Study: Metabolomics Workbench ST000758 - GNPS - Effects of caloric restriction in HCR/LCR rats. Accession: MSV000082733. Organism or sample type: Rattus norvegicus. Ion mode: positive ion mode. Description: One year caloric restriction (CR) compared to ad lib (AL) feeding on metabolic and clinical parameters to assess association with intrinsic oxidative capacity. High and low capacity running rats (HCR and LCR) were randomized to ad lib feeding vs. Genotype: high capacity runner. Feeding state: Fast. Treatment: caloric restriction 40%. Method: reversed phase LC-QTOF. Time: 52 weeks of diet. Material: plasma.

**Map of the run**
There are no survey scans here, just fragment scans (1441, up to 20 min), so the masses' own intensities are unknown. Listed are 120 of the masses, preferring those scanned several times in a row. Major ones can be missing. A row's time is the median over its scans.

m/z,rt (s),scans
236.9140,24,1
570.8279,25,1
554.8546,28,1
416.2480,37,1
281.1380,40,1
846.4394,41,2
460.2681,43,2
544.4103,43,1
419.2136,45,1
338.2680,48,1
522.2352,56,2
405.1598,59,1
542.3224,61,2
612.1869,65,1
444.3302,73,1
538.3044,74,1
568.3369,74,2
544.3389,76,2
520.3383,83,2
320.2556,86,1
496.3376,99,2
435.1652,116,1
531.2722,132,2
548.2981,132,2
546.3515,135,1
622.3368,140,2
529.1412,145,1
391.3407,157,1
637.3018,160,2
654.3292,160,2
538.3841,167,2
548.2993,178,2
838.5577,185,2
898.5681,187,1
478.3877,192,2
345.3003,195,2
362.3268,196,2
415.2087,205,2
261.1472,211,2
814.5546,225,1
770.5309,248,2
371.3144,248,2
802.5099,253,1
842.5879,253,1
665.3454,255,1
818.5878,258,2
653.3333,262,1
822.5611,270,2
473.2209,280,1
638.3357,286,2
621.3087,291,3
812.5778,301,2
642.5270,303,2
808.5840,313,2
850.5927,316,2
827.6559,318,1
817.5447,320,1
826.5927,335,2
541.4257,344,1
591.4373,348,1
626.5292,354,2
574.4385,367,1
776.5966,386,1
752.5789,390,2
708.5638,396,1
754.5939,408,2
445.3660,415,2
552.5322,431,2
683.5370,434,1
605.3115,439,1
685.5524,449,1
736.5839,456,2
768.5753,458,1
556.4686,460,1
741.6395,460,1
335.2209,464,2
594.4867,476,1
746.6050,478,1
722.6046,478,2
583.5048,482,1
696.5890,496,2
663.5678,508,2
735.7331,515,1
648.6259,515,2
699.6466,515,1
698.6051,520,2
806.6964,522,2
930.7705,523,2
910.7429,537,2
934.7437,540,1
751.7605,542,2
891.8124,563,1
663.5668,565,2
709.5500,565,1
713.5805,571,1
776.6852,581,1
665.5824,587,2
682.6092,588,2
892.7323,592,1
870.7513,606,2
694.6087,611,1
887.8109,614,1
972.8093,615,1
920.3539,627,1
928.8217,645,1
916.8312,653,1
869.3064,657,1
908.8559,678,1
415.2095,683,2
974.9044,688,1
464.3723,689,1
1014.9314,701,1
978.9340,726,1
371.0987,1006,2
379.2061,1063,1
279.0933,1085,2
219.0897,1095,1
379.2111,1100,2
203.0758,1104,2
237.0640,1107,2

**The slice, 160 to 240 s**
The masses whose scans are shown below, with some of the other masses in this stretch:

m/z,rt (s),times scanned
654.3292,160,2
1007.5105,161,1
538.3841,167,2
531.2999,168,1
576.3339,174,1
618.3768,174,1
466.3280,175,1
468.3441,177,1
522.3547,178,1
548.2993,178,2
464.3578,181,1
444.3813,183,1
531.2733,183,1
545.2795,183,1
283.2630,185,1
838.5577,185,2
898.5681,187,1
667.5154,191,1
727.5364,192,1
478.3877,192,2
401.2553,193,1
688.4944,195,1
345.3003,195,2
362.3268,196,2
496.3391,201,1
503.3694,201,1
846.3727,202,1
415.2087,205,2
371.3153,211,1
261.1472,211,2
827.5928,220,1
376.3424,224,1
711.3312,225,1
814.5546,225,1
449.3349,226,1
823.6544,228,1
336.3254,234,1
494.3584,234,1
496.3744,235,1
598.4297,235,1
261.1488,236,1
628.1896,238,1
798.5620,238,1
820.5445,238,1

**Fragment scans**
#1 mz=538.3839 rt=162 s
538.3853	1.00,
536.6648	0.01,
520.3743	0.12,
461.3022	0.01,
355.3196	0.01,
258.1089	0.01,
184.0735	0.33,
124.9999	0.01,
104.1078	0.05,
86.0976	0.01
Lipid: LPC 19:0 (C27H56NO7P, [M+H]+). Branching and the place of the chain on the backbone are not determined.
Peak assignments:
- 104.1078 = C5H14NO+
- 124.9999 = C2H6O4P+
- 184.0735 = C5H15NO4P+
- 520.3743 = C27H55NO6P+ loss of H2O
- 538.3853 = C27H57NO7P+ (precursor)

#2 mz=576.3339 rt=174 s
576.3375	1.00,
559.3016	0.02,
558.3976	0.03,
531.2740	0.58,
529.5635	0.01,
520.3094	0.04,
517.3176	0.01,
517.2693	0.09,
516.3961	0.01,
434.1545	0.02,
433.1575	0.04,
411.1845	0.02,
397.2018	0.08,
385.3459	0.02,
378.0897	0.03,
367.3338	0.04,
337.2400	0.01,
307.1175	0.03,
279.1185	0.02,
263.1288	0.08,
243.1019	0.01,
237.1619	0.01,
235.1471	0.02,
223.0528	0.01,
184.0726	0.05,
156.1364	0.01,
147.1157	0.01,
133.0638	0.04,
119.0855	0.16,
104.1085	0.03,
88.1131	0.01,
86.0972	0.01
By mass alone: 104.1085 C5H14NO+. Candidate ion formulas, none certain: C32H50NO6S+ 0.10. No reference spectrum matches.

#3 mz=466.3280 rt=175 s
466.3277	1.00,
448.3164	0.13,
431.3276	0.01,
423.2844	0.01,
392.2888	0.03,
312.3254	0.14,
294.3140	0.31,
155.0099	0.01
C23H49NO6P+; most likely C23H48NO6P as [M+H]+. No structure assigned. Confidence 0.98. Likely class: Glycerophospholipids.
Peak assignments:
- 294.3140 = C20H40N+ loss of C3H9O6P
- 312.3254 = C20H42NO+ loss of C3H7O5P
- 423.2844 = C21H44O6P+ loss of C2H5N
- 448.3164 = C23H47NO5P+ loss of H2O
- 466.3277 = C23H49NO6P+ (precursor)

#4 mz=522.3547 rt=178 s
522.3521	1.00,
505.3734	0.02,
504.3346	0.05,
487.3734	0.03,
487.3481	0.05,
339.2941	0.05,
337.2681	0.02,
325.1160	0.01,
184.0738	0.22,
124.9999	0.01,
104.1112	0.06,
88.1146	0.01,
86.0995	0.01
Tentative composition C26H53NO7P+. The call may need more than this one scan. Confidence 0.61.
Peak assignments:
- 124.9999 = C2H6O4P+
- 184.0738 = C5H15NO4P+
- 522.3521 = C26H53NO7P+ (precursor)

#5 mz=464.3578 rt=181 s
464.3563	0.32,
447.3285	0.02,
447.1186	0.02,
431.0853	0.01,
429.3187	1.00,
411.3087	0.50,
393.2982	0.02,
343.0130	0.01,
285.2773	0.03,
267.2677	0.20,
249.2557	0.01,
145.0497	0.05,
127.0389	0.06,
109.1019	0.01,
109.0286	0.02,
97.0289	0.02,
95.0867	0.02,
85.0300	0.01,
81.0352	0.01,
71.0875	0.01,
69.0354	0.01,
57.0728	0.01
C24H50NO7+; most likely C24H46O7 as [M+NH4]+. No structure assigned. Confidence 0.99.
Peak assignments:
- 127.0389 = C6H7O3+
- 145.0497 = C6H9O4+
- 267.2677 = C18H35O+ loss of C6H15NO6
- 411.3087 = C24H43O5+ loss of 2 H2O + NH3
- 429.3187 = C24H45O6+ loss of H2O + NH3
- 464.3563 = C24H50NO7+ (precursor)
Ranked candidates for C24H46O7 [M+NH4]+:
- CCCCCCCCCCCCCCCCCC(=O)OCC1OC(O)C(O)C(O)C1O (0.21)
- CCCCCCCCCCCCCCCCCC(=O)OC1C(O)OC(CO)C(O)C1O (0.05)
- CCCCCCCCCCCCCCCCCC(=O)OC1C(O)C(O)OC(CO)C1O (0.04)
- CCCCCCCCCCCCCCCCCC(=O)OC1C(O)C(O)C(O)C(O)C1O (0.04)
- CCCCCCCCCCCCCCCCCC(=O)OCC(O)C(O)C(O)C(O)C=O (0.03)
- other (0.63)

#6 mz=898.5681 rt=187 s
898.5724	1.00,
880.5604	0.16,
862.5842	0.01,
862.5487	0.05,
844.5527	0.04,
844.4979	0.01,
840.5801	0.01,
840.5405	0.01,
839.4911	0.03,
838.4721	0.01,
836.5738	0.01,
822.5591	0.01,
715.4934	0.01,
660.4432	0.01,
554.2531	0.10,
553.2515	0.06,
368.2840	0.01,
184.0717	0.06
Mass differences fit H2O to 880.5604, 2 H2O to 862.5487. No formula scored well. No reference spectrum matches.

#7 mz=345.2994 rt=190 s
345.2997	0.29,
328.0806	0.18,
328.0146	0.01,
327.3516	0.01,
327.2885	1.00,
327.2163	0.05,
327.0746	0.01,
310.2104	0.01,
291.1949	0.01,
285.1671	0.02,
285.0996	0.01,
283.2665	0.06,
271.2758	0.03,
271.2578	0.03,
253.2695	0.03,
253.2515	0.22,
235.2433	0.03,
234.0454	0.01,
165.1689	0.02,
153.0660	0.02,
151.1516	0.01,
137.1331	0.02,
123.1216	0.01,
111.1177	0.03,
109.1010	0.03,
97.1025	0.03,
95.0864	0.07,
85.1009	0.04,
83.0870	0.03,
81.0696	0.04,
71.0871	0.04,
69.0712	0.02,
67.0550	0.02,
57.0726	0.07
Ion formula C20H41O4+; adduct and structure open. Confidence 1.00. Likely class: Glycerolipids.
Peak assignments:
- 71.0871 = C5H11+
- 85.1009 = C6H13+
- 95.0864 = C7H11+
- 253.2515 = C17H33O+ loss of C3H8O3
- 327.2885 = C20H39O3+ loss of H2O
- 345.2997 = C20H41O4+ (precursor)

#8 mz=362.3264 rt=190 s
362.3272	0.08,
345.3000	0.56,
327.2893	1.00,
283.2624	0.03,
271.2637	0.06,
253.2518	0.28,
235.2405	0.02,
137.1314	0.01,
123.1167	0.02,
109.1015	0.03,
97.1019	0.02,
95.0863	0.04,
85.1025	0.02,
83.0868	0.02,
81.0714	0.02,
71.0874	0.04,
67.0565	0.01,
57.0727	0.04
Probably MG 17:0, C20H40O4, as [M+NH4]+. Confidence 0.83.
Peak assignments:
- 253.2518 = C17H33O+
- 271.2637 = C17H35O2+ loss of C3H9NO2
- 327.2893 = C20H39O3+ loss of H2O + NH3
- 345.3000 = C20H41O4+ loss of NH3
- 362.3272 = C20H44NO4+ (precursor)

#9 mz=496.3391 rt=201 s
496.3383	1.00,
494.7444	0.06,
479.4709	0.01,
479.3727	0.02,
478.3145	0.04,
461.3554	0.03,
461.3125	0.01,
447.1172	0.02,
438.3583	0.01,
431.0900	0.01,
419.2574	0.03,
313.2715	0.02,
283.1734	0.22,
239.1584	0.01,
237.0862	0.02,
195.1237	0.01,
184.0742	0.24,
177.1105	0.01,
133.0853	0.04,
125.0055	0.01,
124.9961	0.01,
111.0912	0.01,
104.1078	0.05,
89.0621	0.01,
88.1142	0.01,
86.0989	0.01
[M+H]+ of LPC 16:0, C24H50NO7P (rule-based lipid annotation). Branching and the place of the chain on the backbone are not determined.
Peak assignments:
- 104.1078 = C5H14NO+
- 184.0742 = C5H15NO4P+
- 313.2715 = C19H37O3+ loss of C5H14NO4P
- 419.2574 = C21H40O6P+
- 496.3383 = C24H51NO7P+ (precursor)

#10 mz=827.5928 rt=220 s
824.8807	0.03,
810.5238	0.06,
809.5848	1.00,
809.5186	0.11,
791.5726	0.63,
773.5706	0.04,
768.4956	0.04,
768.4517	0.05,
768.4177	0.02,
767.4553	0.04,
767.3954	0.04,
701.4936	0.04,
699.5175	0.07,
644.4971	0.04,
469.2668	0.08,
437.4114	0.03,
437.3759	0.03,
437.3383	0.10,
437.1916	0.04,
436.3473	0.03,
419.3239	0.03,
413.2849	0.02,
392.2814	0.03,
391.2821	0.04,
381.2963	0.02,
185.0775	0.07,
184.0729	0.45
Mass differences fit H2O to 809.5848, 2 H2O to 791.5726. No formula scored well. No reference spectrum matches.

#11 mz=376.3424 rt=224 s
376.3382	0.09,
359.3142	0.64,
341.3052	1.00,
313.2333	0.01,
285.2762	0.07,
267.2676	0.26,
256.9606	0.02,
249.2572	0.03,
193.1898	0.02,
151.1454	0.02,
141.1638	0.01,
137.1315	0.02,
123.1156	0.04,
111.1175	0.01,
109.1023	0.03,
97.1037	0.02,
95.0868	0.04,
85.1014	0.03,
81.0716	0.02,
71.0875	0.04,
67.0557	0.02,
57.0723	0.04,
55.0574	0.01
C21H46NO4+; most likely C21H42O4 as [M+NH4]+. No structure assigned. Confidence 1.00. Likely class: Glycerolipids.
Peak assignments:
- 267.2676 = C18H35O+
- 341.3052 = C21H41O3+ loss of H2O + NH3
- 359.3142 = C21H43O4+ loss of NH3

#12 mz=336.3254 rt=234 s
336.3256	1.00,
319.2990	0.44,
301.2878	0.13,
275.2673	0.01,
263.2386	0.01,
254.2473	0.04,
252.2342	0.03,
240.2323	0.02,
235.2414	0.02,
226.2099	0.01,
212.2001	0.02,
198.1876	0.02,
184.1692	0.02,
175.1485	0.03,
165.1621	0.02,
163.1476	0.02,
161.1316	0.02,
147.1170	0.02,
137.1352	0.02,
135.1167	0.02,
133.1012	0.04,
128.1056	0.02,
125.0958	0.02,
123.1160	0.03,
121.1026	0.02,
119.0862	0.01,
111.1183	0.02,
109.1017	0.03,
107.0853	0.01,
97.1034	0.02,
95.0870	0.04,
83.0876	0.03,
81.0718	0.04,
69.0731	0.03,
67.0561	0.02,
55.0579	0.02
Ion formula C22H42NO+; adduct and structure open. Confidence 0.99.
Peak assignments:
- 95.0870 = C7H11+
- 109.1017 = C8H13+
- 121.1026 = C9H13+
- 123.1160 = C9H15+
- 125.0958 = C8H13O+
- 133.1012 = C10H13+
- 135.1167 = C10H15+
- 147.1170 = C11H15+
- 161.1316 = C12H17+
- 175.1485 = C13H19+
- 184.1692 = C11H22NO+ loss of C11H20
- 240.2323 = C15H30NO+ loss of C7H12
- 252.2342 = C16H30NO+ loss of C6H12
- 254.2473 = C16H32NO+ loss of C6H10
- 301.2878 = C22H37+ loss of H2O + NH3
- 319.2990 = C22H39O+ loss of NH3
- 336.3256 = C22H42NO+ (precursor)

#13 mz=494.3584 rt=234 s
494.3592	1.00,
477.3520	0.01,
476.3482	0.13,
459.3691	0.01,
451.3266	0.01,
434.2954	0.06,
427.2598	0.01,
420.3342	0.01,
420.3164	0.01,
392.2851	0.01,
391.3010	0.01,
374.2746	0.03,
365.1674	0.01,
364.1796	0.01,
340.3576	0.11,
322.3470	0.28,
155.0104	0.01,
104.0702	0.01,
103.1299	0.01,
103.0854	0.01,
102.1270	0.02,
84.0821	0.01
[M+H]+ of C25H52NO6P. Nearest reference: LPE O-20:1; the fit is partial. The chain is known only by its carbons and double bonds. Compound class: ether lysophosphatidylethanolamine.
Peak assignments:
- 84.0821 = C5H10N+
- 155.0104 = C3H8O5P+
- 322.3470 = C22H44N+ loss of C3H9O6P
- 340.3576 = C22H46NO+ loss of C3H7O5P
- 476.3482 = C25H51NO5P+ loss of H2O
- 494.3592 = C25H53NO6P+ (precursor)

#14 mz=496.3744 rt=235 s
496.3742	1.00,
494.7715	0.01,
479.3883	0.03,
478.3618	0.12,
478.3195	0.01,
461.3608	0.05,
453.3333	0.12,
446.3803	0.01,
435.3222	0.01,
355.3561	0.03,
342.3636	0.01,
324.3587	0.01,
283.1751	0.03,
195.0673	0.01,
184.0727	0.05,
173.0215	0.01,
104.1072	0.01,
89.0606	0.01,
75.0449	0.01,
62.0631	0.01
Ion formula C25H55NO6P+; adduct and structure open. Confidence 0.93. Likely class: Glycerophospholipids.
Peak assignments:
- 75.0449 = C3H7O2+
- 104.1072 = C5H14NO+
- 173.0215 = C3H10O6P+
- 184.0727 = C5H15NO4P+
- 355.3561 = C23H47O2+ loss of C2H8NO4P
- 435.3222 = C23H48O5P+ loss of C2H7NO
- 453.3333 = C23H50O6P+ loss of C2H5N
- 496.3742 = C25H55NO6P+ (precursor)

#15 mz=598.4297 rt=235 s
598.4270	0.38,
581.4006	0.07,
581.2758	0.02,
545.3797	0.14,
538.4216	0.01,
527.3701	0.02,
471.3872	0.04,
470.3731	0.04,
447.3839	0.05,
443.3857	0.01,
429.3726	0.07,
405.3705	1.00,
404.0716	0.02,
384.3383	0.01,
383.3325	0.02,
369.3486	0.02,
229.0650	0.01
C33H60NO8+; most likely C33H56O8 as [M+NH4]+. No structure assigned. Confidence 0.95.
Peak assignments:
- 405.3705 = C27H49O2+ loss of C6H11NO6
- 429.3726 = C29H49O2+ loss of C4H11NO6
- 447.3839 = C29H51O3+ loss of C4H9NO5
- 581.4006 = C33H57O8+ loss of NH3
- 598.4270 = C33H60NO8+ (precursor)
Ranked candidates for C33H56O8 [M+NH4]+:
- CCCCCCCCCCCCCCCCCCCCCc1cc(O)cc(OC2OC(C(=O)O)C(O)C(O)C2O)c1 (in silico) (0.21)
- other (0.79)

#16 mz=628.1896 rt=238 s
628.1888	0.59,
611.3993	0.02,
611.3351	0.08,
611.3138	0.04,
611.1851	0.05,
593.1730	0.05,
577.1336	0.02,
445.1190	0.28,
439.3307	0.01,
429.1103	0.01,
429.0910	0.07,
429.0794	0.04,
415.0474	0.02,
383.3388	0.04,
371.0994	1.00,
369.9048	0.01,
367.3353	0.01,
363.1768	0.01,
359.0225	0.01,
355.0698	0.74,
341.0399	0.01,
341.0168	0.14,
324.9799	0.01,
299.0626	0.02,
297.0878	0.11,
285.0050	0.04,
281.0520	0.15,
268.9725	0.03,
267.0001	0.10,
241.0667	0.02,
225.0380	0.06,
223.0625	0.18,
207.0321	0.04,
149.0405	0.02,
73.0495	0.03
No formula scored well. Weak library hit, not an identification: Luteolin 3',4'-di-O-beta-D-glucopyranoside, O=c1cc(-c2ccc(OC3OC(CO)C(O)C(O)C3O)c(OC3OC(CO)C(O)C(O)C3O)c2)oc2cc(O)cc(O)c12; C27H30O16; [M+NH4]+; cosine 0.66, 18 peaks.

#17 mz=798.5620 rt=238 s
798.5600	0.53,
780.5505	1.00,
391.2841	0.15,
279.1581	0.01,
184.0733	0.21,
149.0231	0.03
C44H81NO9P+; most likely C44H80NO9P as [M+H]+. No structure assigned. Confidence 0.91. Likely class: Glycerophospholipids.
Peak assignments:
- 184.0733 = C5H15NO4P+
- 391.2841 = C24H39O4+
- 780.5505 = C44H79NO8P+ loss of H2O
- 798.5600 = C44H81NO9P+ (precursor)

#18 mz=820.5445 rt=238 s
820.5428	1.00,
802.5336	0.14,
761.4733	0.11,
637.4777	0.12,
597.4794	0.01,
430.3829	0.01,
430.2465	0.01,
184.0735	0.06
Comes out with scan 17, and the two masses fit one molecule, C44H80NO9P, as [M+H]+ there and [M+Na]+ here. Probably PC 36:4;O, C44H80NO9P, as [M+Na]+. Confidence 0.86.
Peak assignments:
- 761.4733 = C41H71NaO9P+ loss of C3H9N
- 802.5336 = C44H78NNaO8P+ loss of H2O
- 820.5428 = C44H80NNaO9P+ (precursor)

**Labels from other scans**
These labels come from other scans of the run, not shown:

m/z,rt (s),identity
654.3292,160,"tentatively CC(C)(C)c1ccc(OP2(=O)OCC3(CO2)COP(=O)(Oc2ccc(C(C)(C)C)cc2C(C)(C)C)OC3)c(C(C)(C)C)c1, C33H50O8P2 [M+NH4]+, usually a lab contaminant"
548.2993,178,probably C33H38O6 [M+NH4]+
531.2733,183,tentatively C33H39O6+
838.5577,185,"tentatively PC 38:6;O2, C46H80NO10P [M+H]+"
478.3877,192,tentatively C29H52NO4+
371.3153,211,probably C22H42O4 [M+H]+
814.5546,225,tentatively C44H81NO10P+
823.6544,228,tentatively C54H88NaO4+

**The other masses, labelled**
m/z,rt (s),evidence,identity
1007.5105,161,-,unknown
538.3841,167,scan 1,"LPC 19:0, C27H56NO7P [M+H]+"
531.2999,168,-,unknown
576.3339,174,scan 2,unknown
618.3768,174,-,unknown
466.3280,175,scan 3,probably C23H48NO6P [M+H]+
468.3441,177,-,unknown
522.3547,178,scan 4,tentatively C26H53NO7P+
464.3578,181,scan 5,probably C24H46O7 [M+NH4]+
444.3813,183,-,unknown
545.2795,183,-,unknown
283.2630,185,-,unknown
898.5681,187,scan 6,unknown
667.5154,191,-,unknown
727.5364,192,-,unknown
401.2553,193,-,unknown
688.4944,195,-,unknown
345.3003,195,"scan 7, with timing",probably [M+H]+ of the molecule that gives 362.3268 (likely MG 17:0)
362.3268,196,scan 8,"likely MG 17:0, C20H40O4 [M+NH4]+"
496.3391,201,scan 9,"LPC 16:0, C24H50NO7P [M+H]+"
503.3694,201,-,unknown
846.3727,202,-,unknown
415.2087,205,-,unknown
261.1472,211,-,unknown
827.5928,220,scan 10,unknown
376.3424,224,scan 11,probably C21H42O4 [M+NH4]+
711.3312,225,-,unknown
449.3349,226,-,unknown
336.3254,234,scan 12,C22H42NO+
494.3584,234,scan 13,"tentatively LPE O-20:1 or an isomer, C25H52NO6P [M+H]+"
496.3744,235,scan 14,C25H55NO6P+
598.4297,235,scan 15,probably C33H56O8 [M+NH4]+
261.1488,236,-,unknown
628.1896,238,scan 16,unknown
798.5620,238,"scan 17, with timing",probably [M+H]+ of the molecule that gives 820.5445 (likely PC 36:4;O)
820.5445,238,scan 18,"likely PC 36:4;O, C44H80NO9P [M+Na]+"

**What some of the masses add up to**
- At 196 s, 2 masses probably come from one molecule, likely MG 17:0 (C20H40O4): 362.3268 [M+NH4]+ and 345.3003 [M+H]+.
- At 238 s, 2 masses probably come from one molecule, likely PC 36:4;O (C44H80NO9P): 820.5445 [M+Na]+ and 798.5620 [M+H]+.